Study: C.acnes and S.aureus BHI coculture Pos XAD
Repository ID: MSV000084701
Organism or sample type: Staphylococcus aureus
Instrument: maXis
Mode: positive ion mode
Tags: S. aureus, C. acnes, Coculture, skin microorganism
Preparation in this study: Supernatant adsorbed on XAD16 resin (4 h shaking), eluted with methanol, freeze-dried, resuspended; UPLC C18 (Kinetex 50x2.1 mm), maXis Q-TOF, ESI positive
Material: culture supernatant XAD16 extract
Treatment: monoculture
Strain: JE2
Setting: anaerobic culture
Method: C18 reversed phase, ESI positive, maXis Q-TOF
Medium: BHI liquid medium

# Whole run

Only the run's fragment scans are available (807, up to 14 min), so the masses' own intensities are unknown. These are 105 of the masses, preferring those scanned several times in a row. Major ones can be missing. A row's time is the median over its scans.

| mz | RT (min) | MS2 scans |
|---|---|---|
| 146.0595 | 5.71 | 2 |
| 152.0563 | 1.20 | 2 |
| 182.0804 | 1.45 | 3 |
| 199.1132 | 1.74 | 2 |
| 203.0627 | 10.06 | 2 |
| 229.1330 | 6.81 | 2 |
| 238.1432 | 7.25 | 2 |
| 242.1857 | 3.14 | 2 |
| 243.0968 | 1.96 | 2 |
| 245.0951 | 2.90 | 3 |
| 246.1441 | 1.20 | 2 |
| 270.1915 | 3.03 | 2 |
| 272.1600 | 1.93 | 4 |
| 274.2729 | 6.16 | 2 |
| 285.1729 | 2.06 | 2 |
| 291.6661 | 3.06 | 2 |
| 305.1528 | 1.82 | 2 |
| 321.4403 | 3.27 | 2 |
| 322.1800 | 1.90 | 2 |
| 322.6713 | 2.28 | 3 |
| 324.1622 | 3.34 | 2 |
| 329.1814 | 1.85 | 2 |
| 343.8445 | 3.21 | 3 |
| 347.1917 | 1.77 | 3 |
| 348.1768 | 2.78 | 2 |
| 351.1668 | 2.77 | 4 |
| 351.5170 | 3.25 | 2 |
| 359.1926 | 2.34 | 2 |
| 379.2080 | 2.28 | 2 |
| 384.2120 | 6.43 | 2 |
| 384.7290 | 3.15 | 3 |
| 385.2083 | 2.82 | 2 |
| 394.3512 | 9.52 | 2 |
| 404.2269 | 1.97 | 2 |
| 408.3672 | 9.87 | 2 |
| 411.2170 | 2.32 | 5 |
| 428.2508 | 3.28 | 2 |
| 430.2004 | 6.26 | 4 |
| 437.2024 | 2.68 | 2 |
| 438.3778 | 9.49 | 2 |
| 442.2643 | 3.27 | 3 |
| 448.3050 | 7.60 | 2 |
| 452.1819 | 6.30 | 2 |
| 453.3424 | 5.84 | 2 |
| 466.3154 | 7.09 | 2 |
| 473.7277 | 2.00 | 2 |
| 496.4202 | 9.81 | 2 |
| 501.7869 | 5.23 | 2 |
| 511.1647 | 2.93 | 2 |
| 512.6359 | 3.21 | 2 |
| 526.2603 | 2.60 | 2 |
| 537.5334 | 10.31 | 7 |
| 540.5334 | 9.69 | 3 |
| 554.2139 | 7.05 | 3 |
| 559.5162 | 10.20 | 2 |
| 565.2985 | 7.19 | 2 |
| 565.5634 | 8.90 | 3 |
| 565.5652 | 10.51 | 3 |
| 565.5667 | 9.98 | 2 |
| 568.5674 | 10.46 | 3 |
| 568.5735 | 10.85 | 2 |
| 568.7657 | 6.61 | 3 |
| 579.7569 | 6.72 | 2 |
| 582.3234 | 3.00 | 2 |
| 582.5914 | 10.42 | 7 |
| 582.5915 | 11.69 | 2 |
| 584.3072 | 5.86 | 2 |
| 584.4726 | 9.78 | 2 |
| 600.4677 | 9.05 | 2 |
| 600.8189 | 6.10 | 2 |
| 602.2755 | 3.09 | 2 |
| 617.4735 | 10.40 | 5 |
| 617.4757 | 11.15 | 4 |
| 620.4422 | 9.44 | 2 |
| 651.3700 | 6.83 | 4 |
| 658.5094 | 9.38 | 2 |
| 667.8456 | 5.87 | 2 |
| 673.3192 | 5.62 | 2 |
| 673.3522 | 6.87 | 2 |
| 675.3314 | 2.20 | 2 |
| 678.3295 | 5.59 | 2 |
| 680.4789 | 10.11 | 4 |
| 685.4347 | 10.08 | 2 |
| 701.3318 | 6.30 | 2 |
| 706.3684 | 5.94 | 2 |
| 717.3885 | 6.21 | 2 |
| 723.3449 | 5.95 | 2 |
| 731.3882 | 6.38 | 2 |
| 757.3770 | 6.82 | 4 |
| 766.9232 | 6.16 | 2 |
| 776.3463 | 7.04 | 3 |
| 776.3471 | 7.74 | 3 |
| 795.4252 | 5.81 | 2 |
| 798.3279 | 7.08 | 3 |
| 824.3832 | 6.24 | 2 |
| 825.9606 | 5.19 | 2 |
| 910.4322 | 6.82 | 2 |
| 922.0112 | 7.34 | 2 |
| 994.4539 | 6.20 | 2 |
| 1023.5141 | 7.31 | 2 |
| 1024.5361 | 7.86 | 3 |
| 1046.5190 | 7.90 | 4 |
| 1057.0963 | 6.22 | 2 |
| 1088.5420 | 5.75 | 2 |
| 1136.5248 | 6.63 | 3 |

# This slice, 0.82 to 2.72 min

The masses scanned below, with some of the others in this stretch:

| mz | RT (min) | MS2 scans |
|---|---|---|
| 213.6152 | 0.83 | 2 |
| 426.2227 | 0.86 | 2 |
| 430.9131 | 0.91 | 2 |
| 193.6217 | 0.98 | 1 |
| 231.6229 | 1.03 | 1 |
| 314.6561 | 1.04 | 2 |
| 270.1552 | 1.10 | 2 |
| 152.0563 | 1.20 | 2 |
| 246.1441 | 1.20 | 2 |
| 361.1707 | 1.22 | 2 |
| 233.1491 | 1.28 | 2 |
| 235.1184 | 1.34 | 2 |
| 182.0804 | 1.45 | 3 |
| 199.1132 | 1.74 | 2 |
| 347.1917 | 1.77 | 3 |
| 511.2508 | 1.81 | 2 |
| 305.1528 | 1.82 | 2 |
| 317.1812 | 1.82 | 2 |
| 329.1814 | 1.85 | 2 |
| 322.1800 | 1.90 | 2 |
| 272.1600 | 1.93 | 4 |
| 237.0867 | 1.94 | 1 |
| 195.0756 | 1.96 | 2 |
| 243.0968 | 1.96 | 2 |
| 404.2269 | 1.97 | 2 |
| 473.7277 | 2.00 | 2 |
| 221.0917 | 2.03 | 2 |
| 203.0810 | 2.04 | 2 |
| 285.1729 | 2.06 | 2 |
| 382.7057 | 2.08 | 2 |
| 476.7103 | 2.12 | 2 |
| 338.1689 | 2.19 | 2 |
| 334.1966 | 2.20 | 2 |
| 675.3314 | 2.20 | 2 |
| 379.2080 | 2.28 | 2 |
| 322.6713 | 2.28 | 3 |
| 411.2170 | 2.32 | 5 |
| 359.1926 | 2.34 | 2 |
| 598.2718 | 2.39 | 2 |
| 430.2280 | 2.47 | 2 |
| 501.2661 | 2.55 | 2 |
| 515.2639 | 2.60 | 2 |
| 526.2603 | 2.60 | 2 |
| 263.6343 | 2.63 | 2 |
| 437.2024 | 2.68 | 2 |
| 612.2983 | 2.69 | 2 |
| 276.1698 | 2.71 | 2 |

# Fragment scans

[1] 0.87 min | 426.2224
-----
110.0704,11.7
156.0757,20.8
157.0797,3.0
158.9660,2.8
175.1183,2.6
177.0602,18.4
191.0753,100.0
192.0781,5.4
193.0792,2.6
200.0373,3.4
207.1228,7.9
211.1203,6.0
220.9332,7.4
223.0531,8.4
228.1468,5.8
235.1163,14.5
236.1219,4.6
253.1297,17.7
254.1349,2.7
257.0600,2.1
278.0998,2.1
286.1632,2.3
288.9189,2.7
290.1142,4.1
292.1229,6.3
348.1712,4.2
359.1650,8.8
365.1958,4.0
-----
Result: Fragments with one fitting formula: 156.0757 C6H10N3O2+, 110.0704 C5H8N3+.

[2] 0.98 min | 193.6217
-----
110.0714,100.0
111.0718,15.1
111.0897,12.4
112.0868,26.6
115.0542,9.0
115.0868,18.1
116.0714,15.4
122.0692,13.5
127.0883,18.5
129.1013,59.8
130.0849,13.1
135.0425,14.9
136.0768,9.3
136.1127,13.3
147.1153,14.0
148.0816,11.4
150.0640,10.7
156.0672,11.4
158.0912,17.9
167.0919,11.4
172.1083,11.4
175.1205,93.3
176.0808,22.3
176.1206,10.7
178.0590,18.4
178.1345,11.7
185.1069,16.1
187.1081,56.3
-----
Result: No confident match or formula.

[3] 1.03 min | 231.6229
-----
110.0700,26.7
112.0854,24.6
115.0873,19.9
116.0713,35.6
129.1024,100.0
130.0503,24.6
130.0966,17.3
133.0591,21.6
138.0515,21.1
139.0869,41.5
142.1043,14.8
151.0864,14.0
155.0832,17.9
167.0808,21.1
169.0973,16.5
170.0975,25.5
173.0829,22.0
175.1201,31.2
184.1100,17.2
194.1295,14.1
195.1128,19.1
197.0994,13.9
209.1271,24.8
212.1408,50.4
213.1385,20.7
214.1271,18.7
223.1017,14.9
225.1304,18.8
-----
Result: Not annotated.

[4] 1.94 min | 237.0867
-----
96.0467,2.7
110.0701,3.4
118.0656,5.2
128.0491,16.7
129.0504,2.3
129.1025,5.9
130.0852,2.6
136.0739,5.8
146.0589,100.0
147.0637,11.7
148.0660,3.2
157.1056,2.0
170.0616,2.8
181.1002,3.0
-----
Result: Likely formula C11H12N2O4 ([M+H]+, ion C11H13N2O4+). (p = 0.71).
Peaks: 118.0656 C8H8N+ loss of C3H5NO4 | 128.0491 C9H6N+ loss of C2H7NO4 | 146.0589 C9H8NO+ loss of C2H5NO3
Structure candidates for C11H12N2O4 [M+H]+, most likely first: 3-(3-hydroxy-2-oxo-2,3-dihydro-1H-indol-3-yl)-alanine, NC(CC1(O)C(=O)Nc2ccccc21)C(=O)O: 0.21 | Formylkynurenine, NC(CC(=O)c1ccccc1NC=O)C(=O)O: 0.11 | something else: 0.68

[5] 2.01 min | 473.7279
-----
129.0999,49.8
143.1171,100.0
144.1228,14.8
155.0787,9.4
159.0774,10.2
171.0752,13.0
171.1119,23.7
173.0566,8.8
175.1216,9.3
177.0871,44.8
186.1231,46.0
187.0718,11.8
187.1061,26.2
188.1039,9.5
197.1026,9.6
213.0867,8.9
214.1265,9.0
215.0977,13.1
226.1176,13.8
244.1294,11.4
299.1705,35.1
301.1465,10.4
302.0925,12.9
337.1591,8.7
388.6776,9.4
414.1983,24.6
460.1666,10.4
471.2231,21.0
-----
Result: Fragments with one fitting formula: 171.0752 C7H11N2O3+.

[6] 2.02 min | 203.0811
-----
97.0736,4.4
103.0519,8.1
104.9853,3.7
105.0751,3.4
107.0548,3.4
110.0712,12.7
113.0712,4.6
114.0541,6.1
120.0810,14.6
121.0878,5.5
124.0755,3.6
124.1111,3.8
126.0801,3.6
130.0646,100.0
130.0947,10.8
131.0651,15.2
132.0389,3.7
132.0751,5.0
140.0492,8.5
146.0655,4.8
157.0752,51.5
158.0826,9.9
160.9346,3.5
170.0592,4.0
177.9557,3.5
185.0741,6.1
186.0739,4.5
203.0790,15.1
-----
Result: Likely formula C11H10N2O2 ([M+H]+, ion C11H11N2O2+). (p = 0.86).
Peaks: 114.0541 C5H8NO2+ loss of C6H3N | 120.0810 C8H10N+ loss of C3HNO2 | 130.0646 C9H8N+ loss of C2H3NO2 | 140.0492 C10H6N+ loss of CH5NO2 | 157.0752 C10H9N2+ loss of CH2O2 | 203.0790 precursor
Structure candidates for C11H10N2O2 [M+H]+, most likely first: Imino-tryptophan, N=C(Cc1c[nH]c2ccccc12)C(=O)O: 0.09 | 2-(1H-1,4-benzodiazepin-3-yl)acetic acid, O=C(O)CC1=CNc2ccccc2C=N1: 0.03 | something else: 0.88

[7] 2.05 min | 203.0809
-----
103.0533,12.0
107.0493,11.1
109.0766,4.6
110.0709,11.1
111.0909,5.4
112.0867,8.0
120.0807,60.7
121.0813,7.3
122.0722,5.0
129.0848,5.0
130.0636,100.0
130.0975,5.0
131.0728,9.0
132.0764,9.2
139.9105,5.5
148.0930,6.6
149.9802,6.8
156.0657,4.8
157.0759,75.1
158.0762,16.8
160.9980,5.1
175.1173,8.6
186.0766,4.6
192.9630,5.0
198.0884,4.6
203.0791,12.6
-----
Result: The ion is C11H11N2O2+. Another ion of the same compound would help confirm this. (p = 0.98).
Peaks: 103.0533 C8H7+ loss of C3H4N2O2 | 107.0493 C7H7O+ loss of C4H4N2O | 120.0807 C8H10N+ loss of C3HNO2 | 157.0759 C10H9N2+ loss of CH2O2 | 203.0791 precursor

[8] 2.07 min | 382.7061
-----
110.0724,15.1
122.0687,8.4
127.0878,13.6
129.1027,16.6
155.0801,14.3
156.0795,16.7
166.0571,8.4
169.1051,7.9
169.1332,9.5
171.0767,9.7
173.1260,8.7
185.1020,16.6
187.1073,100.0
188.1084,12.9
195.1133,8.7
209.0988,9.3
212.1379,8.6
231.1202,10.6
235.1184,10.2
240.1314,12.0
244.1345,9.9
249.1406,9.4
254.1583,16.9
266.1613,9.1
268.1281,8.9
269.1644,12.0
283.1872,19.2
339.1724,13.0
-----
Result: Fragments with one fitting formula: 156.0795 C11H10N+, 129.1027 C6H13N2O+.

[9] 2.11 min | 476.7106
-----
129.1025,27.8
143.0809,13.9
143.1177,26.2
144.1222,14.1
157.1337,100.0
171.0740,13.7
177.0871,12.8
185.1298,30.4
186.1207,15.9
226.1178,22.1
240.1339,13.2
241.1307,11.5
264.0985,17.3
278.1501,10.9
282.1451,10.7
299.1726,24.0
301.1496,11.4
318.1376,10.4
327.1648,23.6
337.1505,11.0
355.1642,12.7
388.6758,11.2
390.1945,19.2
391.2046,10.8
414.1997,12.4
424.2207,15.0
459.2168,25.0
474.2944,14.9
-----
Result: Fragments with one fitting formula: 157.1337 C8H17N2O+, 143.1177 C7H15N2O+, 143.0809 C6H11N2O2+, 129.1025 C6H13N2O+.

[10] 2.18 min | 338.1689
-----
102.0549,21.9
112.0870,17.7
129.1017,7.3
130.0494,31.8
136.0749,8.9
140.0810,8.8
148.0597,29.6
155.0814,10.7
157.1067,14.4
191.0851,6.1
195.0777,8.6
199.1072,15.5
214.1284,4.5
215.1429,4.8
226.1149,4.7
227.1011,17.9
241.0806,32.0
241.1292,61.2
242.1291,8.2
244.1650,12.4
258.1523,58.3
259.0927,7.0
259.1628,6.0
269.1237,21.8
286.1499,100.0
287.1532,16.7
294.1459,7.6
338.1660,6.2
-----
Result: Fragments with one fitting formula: 140.0810 C6H10N3O+, 130.0494 C5H8NO3+, 102.0549 C4H8NO2+.

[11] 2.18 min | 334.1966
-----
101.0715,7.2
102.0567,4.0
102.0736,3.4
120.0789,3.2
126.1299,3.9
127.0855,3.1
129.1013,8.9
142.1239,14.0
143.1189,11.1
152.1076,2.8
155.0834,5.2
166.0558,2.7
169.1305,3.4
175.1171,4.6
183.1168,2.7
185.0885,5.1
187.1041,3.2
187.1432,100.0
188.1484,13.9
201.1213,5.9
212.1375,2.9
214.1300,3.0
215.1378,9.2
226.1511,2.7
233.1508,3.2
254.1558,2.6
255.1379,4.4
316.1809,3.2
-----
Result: Likely formula C14H27N3O6 ([M+H]+, ion C14H28N3O6+). A better scan would help confirm this. (p = 0.93).
Peaks: 101.0715 C4H9N2O+ | 129.1013 C6H13N2O+ | 187.1432 C9H19N2O2+ loss of C5H9NO4 | 215.1378 C10H19N2O3+ loss of C4H9NO3
Structure candidates for C14H27N3O6 [M+H]+, most likely first: Leu-Thr-Thr, CC(C)CC(N)C(=O)NC(C(=O)NC(C(=O)O)C(C)O)C(C)O: 0.09 | Ile-Thr-Thr, CCC(C)C(N)C(=O)NC(C(=O)NC(C(=O)O)C(C)O)C(C)O: 0.03 | Thr-Ile-Thr, CCC(C)C(NC(=O)C(N)C(C)O)C(=O)NC(C(=O)O)C(C)O: 0.03 | something else: 0.85

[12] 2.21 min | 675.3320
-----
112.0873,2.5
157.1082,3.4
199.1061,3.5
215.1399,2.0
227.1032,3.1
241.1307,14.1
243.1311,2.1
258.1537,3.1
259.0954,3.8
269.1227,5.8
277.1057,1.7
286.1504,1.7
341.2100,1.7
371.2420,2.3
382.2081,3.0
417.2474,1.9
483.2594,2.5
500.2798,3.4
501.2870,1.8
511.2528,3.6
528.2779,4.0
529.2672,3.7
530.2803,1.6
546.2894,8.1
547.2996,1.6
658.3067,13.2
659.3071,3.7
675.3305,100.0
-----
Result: Likely formula C27H46N8O12 ([M+H]+, ion C27H47N8O12+). (p = 0.86).
Peaks: 112.0873 C5H10N3+ | 157.1082 C6H13N4O+ | 199.1061 C9H15N2O3+ | 215.1399 C13H17N3+• | 277.1057 C15H17O5+ | 529.2672 C20H41N4O12+ loss of C7H6N4 | 530.2803 C23H40N5O9+ loss of C4H7N3O3 | 675.3305 precursor
Structure candidates for C27H46N8O12 [M+H]+, most likely first: CC(C)CC(NC(=O)C(CCC(=O)O)NC(=O)C(N)CCCN=C(N)N)C(=O)NC(CCC(=O)O)C(=O)NC(CCC(=O)O)C(=O)O: 0.16 | CCC(C)C(NC(=O)C(CCC(=O)O)NC(=O)C(N)CCCNC(=N)N)C(=O)NC(CCC(=O)O)C(=O)NC(CCC(=O)O)C(=O)O (in silico): 0.05 | something else: 0.79

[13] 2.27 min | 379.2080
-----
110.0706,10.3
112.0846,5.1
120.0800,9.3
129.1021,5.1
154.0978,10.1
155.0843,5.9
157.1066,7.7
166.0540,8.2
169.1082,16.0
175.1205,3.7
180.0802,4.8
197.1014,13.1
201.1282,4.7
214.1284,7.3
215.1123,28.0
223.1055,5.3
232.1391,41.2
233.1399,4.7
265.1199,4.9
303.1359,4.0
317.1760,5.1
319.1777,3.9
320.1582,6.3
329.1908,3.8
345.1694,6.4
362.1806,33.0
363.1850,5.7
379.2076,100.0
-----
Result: [M+H]+ of C17H26N6O4; probably Arg-Gly-Phe, NC(N)=NCCCC(N)C(=O)NCC(=O)NC(Cc1ccccc1)C(=O)O or a near isomer. (p = 0.71). Class: Polypeptides.
Peaks: 110.0706 C5H8N3+ | 120.0800 C8H10N+ | 129.1021 C6H13N2O+ | 154.0978 C7H12N3O+ | 155.0843 C12H11+ | 169.1082 C7H13N4O+ | 180.0802 C13H10N+ | 197.1014 C8H13N4O2+ loss of C9H14N2O2 | 214.1284 C8H16N5O2+ loss of C9H11NO2 | 215.1123 C8H15N4O3+ loss of C9H12N2O | 223.1055 C9H13N5O2+• | 232.1391 C8H18N5O3+ loss of C9H9NO | 329.1908 C13H25N6O4+ loss of C4H2 | 362.1806 C17H24N5O4+ loss of NH3 | 379.2076 precursor

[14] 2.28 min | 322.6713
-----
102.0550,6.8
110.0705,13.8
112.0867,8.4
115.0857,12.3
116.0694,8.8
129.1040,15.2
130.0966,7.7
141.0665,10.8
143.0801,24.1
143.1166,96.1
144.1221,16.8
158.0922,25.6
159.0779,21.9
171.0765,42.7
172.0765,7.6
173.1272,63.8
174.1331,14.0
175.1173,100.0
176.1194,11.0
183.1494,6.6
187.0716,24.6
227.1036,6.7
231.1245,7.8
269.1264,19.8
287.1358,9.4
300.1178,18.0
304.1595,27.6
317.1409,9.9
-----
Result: Fragments with one fitting formula: 116.0694 C5H10NO2+, 115.0857 C5H11N2O+, 110.0705 C5H8N3+, 102.0550 C4H8NO2+.

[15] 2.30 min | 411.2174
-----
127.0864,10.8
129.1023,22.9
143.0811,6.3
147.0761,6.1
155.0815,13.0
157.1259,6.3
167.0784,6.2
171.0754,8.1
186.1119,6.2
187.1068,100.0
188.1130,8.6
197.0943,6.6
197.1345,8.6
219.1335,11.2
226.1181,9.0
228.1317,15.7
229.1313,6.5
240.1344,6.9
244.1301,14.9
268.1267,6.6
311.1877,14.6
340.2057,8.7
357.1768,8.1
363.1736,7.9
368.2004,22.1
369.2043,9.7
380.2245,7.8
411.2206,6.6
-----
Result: Fragments with one fitting formula: 171.0754 C7H11N2O3+, 143.0811 C6H11N2O2+, 129.1023 C6H13N2O+, 127.0864 C6H11N2O+.

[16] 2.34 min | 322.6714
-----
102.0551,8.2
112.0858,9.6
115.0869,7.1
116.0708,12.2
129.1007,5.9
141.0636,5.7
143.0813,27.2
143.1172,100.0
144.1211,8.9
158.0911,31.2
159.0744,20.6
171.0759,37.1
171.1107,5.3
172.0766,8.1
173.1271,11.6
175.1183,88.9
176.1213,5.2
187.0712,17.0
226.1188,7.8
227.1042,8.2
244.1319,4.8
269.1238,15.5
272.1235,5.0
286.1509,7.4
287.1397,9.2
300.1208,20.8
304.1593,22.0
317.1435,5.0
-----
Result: Fragments with one fitting formula: 116.0708 C5H10NO2+, 115.0869 C5H11N2O+, 112.0858 C5H10N3+, 102.0551 C4H8NO2+.

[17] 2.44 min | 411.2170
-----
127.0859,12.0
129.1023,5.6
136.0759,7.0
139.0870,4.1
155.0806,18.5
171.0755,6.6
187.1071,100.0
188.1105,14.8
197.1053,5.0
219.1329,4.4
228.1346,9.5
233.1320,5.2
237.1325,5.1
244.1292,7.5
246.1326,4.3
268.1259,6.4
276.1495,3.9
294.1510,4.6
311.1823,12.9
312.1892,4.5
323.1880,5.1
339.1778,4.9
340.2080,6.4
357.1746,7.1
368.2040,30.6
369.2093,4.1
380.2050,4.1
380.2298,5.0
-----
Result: Fragments with one fitting formula: 171.0755 C7H11N2O3+, 136.0759 C8H10NO+, 129.1023 C6H13N2O+.

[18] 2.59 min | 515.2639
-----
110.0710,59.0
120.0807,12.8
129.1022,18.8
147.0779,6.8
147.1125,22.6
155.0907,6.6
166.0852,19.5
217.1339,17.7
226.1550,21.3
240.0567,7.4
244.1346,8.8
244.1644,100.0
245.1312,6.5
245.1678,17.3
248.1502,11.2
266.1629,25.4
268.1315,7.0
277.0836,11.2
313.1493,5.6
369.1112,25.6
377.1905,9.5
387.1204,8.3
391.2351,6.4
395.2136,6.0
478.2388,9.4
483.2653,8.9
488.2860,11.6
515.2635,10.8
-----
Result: Fragments with one fitting formula: 129.1022 C6H13N2O+, 120.0807 C8H10N+.

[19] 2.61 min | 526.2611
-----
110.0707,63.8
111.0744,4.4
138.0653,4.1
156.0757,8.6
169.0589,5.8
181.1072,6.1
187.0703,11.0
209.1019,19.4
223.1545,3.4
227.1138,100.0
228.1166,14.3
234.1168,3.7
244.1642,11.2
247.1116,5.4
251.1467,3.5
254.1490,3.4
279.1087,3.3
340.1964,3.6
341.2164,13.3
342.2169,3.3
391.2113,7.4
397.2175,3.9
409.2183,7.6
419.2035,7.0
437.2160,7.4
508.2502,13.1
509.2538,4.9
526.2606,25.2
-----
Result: [M+H]+ of C22H35N7O8; a weak lead is CC(C)CC(NC(=O)CNC(=O)C(N)CCC(=O)O)C(=O)NC(Cc1cnc[nH]1)C(=O)NC(C)C(=O)O or something close to it. (p = 0.52).
Peaks: 110.0707 C5H8N3+ | 138.0653 C6H8N3O+ | 156.0757 C6H10N3O2+ | 187.0703 C7H11N2O4+ | 227.1138 C9H15N4O3+ | 244.1642 C11H22N3O3+ | 409.2183 C18H29N6O5+ loss of C4H7NO3 | 419.2035 C19H27N6O5+ loss of C3H9NO3 | 508.2502 C22H34N7O7+ loss of H2O | 526.2606 precursor
Structure candidates for C22H35N7O8 [M+H]+, most likely first: CC(C)CC(NC(=O)CNC(=O)C(N)CCC(=O)O)C(=O)NC(Cc1cnc[nH]1)C(=O)NC(C)C(=O)O: 0.24 | CCC(C)C(NC(=O)CNC(=O)C(N)CCC(=O)O)C(=O)NC(Cc1cnc[nH]1)C(=O)NC(C)C(=O)O (in silico): 0.03 | something else: 0.73

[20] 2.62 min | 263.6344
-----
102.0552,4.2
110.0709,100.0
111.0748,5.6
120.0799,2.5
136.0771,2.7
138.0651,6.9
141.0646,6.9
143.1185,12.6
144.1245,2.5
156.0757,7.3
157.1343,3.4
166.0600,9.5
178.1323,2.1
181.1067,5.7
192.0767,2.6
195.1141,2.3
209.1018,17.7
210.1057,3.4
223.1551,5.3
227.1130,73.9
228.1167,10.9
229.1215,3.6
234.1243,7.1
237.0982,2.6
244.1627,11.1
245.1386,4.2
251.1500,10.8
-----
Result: No annotation.

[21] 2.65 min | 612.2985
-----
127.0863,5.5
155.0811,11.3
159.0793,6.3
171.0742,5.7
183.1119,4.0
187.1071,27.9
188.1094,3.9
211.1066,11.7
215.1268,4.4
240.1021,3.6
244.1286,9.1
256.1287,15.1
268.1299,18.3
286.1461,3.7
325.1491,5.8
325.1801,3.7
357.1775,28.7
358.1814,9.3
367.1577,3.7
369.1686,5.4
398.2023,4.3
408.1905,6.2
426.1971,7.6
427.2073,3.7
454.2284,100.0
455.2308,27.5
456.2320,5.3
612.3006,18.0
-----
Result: Ion formula probably C26H42N7O10+. (p = 0.68).
Peaks: 127.0863 C6H11N2O+ | 155.0811 C7H11N2O2+ | 159.0793 C11H11O+ | 183.1119 C9H15N2O2+ | 187.1071 C8H15N2O3+ | 211.1066 C10H15N2O3+ | 215.1268 C11H19O4+ | 408.1905 C23H26N3O4+ | 426.1971 C18H28N5O7+ loss of C8H14N2O3 | 454.2284 C20H32N5O7+ loss of C6H10N2O3 | 612.3006 precursor

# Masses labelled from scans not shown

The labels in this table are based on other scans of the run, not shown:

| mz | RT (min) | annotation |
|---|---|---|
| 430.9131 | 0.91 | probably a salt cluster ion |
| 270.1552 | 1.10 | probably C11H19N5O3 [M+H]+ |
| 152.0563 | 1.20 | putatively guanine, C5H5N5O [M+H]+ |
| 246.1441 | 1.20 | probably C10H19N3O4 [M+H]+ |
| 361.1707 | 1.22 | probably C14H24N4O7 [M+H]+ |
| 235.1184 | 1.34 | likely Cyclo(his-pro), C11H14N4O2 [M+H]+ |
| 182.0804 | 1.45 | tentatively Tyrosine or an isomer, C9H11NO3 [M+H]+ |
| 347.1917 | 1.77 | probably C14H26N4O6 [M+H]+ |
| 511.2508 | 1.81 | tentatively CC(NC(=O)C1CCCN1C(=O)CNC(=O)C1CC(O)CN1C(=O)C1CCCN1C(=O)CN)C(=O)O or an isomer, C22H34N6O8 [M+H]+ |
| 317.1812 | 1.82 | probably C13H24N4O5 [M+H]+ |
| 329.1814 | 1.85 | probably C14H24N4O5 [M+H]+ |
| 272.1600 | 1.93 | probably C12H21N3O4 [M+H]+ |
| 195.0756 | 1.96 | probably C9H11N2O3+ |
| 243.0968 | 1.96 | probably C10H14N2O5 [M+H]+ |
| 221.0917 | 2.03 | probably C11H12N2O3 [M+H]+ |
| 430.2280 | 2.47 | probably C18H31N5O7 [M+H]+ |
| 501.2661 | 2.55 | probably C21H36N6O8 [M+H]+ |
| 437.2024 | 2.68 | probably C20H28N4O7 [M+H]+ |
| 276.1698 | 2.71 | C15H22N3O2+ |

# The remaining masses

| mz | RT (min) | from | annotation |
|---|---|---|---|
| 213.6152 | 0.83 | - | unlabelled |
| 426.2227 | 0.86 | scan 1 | unlabelled |
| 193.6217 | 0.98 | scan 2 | unlabelled |
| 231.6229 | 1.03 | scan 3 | unlabelled |
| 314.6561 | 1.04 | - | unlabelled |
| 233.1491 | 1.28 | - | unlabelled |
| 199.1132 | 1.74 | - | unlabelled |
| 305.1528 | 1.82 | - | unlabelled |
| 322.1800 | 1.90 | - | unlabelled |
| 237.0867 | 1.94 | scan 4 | probably C11H12N2O4 [M+H]+ |
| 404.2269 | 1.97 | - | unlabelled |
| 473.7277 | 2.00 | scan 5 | unlabelled |
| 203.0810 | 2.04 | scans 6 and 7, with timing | probably [M+H-H2O]+ of the molecule that gives 221.0917 (C11H12N2O3) |
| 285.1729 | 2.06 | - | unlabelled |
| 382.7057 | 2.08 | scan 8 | unlabelled |
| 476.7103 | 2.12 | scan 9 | unlabelled |
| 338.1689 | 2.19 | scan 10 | unlabelled |
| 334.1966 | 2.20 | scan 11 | probably C14H27N3O6 [M+H]+ |
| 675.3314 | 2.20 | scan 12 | probably C27H46N8O12 [M+H]+ |
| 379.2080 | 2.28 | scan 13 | likely Arg-Gly-Phe or an isomer, C17H26N6O4 [M+H]+ |
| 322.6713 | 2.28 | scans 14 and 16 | unlabelled |
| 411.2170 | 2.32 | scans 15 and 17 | unlabelled |
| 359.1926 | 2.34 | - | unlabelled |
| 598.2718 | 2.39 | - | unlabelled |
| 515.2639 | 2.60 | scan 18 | unlabelled |
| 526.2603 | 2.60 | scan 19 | tentatively CC(C)CC(NC(=O)CNC(=O)C(N)CCC(=O)O)C(=O)NC(Cc1cnc[nH]1)C(=O)NC(C)C(=O)O or an isomer, C22H35N7O8 [M+H]+ |
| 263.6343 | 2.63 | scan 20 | unlabelled |
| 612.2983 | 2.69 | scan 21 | tentatively C26H42N7O10+ |

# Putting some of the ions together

- At 2.03 min, 2 masses probably come from one molecule, C11H12N2O3: 221.0917 [M+H]+ and 203.0810 [M+H-H2O]+.